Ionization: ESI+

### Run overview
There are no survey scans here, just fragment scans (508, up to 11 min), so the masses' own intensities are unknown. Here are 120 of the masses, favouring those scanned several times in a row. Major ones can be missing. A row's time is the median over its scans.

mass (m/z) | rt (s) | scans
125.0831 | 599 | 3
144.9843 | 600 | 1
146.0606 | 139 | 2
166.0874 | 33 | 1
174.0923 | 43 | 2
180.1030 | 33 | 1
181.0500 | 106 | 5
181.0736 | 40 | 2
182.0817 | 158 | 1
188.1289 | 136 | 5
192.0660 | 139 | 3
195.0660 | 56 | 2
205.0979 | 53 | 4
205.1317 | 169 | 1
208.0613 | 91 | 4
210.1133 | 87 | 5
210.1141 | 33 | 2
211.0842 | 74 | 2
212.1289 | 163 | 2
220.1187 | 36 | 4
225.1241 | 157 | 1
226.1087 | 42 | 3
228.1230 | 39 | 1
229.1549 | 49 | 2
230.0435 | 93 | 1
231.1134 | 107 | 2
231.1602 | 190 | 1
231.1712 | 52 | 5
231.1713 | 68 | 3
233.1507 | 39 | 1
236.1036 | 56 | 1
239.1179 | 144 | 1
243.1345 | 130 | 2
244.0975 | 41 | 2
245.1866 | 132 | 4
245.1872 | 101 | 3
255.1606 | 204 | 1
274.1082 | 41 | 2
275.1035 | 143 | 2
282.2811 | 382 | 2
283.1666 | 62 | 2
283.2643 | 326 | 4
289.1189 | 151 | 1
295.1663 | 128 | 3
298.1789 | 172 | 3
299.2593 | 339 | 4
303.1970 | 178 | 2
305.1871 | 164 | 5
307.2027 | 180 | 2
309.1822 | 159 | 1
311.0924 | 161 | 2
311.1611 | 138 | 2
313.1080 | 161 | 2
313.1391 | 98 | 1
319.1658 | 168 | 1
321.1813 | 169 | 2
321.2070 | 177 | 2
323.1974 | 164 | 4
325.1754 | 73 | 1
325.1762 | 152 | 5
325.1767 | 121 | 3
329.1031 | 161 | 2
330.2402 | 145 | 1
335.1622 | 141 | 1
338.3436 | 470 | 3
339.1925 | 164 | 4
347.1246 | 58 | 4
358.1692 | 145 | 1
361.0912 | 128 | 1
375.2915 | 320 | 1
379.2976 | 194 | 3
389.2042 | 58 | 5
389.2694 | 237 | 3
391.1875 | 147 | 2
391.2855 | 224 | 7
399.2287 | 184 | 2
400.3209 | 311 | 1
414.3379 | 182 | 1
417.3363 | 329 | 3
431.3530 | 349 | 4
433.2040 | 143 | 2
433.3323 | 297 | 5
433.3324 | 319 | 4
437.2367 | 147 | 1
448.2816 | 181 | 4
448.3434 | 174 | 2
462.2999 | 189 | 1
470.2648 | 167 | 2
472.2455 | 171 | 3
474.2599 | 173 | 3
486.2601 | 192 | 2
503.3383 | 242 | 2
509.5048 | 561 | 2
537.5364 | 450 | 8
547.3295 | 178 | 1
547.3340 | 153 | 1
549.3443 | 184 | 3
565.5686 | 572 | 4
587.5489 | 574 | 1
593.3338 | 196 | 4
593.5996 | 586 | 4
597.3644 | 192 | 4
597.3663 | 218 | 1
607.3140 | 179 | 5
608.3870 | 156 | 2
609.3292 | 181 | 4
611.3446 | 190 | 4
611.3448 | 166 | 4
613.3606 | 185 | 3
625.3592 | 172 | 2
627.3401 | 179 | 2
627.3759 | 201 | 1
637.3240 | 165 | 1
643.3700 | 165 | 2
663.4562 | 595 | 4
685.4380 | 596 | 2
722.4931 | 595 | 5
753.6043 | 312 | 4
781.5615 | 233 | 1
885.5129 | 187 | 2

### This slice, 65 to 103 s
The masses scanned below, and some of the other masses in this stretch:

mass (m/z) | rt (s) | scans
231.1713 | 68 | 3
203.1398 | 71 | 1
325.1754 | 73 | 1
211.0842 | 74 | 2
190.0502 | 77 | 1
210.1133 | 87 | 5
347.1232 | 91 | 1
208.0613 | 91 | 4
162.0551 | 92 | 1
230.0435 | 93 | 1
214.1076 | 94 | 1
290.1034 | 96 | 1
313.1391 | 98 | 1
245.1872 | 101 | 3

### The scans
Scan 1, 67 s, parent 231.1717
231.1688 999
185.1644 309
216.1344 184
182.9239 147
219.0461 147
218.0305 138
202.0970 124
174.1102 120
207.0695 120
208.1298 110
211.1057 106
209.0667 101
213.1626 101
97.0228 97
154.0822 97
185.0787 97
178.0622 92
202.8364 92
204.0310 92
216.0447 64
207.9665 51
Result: The ion is C11H23N2O3+. This scan alone may not settle the call.

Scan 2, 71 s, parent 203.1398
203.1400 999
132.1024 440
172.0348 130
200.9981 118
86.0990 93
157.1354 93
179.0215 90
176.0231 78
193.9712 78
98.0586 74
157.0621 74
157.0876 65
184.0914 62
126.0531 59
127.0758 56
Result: Assigned ions: 132.1024 C6H14NO2+, 127.0758 C7H11O2+. Likely formula C9H18N2O3 ([M+H]+, ion C9H19N2O3+).

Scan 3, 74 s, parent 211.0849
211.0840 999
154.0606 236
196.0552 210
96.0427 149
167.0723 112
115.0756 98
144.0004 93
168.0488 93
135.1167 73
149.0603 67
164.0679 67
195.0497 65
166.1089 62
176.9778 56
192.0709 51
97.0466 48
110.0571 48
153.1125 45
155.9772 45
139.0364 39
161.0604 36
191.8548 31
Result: By mass alone: 115.0756 C6H11O2+.

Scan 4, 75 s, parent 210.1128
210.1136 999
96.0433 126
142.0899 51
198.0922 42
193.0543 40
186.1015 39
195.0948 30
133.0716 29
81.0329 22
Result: Assigned ions: 96.0433 C5H6NO+, 81.0329 C5H5O+. Likely formula C11H15NO3 ([M+H]+, ion C11H16NO3+).

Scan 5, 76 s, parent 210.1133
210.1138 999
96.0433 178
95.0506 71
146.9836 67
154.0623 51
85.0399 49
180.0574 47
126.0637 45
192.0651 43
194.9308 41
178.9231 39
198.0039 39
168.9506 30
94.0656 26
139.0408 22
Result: Assigned ions: 96.0433 C5H6NO+, 94.0656 C6H8N+. Tentative composition C11H16NO3+.

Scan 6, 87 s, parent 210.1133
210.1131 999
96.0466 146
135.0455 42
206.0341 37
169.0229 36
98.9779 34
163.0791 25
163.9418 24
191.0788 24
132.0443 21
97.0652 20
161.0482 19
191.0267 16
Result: Tentative composition C11H16NO3+. This scan alone may not settle the call.

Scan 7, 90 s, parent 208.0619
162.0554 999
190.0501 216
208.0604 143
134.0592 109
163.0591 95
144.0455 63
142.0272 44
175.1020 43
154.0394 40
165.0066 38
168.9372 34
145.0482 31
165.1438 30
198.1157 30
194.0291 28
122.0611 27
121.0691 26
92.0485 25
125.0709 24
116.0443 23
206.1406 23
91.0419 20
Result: Neutral losses: H2O to 190.0501, CH2O2 to 162.0554. Likely formula C10H9NO4 ([M+H]+, ion C10H10NO4+). This scan alone may not settle the call. (p = 0.89)

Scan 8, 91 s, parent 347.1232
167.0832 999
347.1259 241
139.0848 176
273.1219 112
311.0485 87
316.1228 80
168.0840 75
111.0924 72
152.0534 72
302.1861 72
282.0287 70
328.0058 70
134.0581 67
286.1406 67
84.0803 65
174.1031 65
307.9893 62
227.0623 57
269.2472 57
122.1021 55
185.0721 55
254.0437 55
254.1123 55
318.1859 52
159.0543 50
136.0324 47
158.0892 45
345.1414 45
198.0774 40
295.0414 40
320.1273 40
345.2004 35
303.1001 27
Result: Neutral losses: C2H2O3 to 273.1219. By mass alone: 111.0924 C6H11N2+, 84.0803 C5H10N+.

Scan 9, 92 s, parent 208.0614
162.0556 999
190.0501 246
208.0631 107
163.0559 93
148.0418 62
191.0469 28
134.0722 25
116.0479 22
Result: Assigned ions: 190.0501 C10H8NO3+, 162.0556 C9H8NO2+. Likely formula C10H9NO4 ([M+H]+, ion C10H10NO4+). (p = 0.98).
Structure candidates for C10H9NO4 [M+H]+, most likely first:
- 2-(6-hydroxy-2-oxo-1,3-dihydroindol-3-yl)acetic acid, O=C(O)CC1C(=O)Nc2cc(O)ccc21: 0.08
- 2-(7-hydroxy-2-oxo-1,3-dihydroindol-3-yl)acetic acid, O=C(O)CC1C(=O)Nc2c(O)cccc21: 0.07
- 2-(5-hydroxy-2-oxo-1,3-dihydroindol-3-yl)acetic acid, O=C(O)CC1C(=O)Nc2ccc(O)cc21 (in silico): 0.05
- none of these: 0.80

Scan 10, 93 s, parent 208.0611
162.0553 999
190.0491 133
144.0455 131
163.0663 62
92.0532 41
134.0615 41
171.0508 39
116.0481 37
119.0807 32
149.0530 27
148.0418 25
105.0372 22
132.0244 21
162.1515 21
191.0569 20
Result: Neutral losses: CH2O2 to 162.0553, CH2O2 + H2O to 144.0455. Likely formula C10H9NO4 ([M+H]+, ion C10H10NO4+). This scan alone may not settle the call. (p = 0.91)

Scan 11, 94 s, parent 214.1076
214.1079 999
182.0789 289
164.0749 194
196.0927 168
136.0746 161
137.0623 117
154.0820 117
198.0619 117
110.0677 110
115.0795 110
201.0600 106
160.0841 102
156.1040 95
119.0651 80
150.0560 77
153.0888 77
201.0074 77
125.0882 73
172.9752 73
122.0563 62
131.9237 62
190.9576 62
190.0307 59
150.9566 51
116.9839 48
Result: Tentative composition C10H16NO4+. Much of the strong signal is not assigned to this ion.

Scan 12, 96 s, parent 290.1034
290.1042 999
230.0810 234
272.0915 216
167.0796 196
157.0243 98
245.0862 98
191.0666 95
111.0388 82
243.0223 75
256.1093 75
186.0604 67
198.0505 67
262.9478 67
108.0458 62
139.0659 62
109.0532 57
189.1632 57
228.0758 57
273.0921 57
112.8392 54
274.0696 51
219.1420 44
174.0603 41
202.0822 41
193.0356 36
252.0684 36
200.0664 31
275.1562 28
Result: Neutral losses: H2O to 272.0915, C2H4O2 to 230.0810. Assigned ions: 272.0915 C15H14NO4+, 230.0810 C13H12NO3+. Tentative composition C15H16NO5+.

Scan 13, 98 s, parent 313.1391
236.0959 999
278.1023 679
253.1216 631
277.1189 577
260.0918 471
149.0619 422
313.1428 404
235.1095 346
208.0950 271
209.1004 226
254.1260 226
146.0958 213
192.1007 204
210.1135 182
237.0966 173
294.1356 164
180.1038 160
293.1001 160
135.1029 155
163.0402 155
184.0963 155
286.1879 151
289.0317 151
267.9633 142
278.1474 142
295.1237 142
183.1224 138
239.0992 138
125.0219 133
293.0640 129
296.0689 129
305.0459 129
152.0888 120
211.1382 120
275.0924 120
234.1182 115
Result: Neutral losses: H2O + NH3 to 278.1023, 2 H2O to 277.1189, C5H7NO3 to 184.0963. By mass alone: 146.0958 C10H12N+.

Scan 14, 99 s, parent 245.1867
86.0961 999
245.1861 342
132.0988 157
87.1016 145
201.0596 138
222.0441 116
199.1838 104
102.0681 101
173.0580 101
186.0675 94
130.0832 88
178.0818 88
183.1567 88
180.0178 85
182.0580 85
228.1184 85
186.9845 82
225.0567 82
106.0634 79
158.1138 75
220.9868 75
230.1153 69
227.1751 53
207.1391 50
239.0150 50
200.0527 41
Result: Assigned ions: 227.1751 C12H23N2O2+, 86.0961 C5H12N+. Likely formula C12H24N2O3 ([M+H]+, ion C12H25N2O3+). (p = 0.93). Class: Carboxylic acids and derivatives.
Structure candidates for C12H24N2O3 [M+H]+, most likely first:
- Leucylleucine, CC(C)CC(N)C(=O)NC(CC(C)C)C(=O)O: 0.26
- H-Leu-Ile-OH, CCC(C)C(NC(=O)C(N)CC(C)C)C(=O)O: 0.08
- none of these: 0.66

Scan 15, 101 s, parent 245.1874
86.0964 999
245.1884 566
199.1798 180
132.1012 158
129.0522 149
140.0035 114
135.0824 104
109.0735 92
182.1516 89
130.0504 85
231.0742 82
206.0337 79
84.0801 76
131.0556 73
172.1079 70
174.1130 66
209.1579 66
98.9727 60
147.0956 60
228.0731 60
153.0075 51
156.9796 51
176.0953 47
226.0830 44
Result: By mass alone: 174.1130 C8H16NO3+, 130.0504 C5H8NO3+, 86.0964 C5H12N+. Often a marker: 86.0964 (leucine or isoleucine immonium); isomers are possible. Tentative formulas, best first: C12H25N2O3+, score 0.33.

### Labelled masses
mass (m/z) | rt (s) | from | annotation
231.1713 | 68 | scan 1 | probably C11H23N2O3+
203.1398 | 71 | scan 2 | probably C9H18N2O3 [M+H]+
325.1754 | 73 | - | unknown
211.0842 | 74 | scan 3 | unknown
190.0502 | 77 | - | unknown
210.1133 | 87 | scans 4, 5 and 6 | probably C11H15NO3 [M+H]+
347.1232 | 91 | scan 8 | unknown
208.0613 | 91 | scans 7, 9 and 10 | probably C10H9NO4 [M+H]+
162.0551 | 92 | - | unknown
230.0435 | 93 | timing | probably [M+Na]+ of the molecule that gives 208.0613 (C10H9NO4)
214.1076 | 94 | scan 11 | tentatively C10H16NO4+ (the spectrum may be mixed)
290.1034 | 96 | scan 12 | tentatively C15H16NO5+
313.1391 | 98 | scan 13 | unknown
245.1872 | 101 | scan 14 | probably C12H24N2O3 [M+H]+

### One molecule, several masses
- At 91 s, 2 masses probably come from one molecule, C10H9NO4: 208.0613 [M+H]+ and 230.0435 [M+Na]+.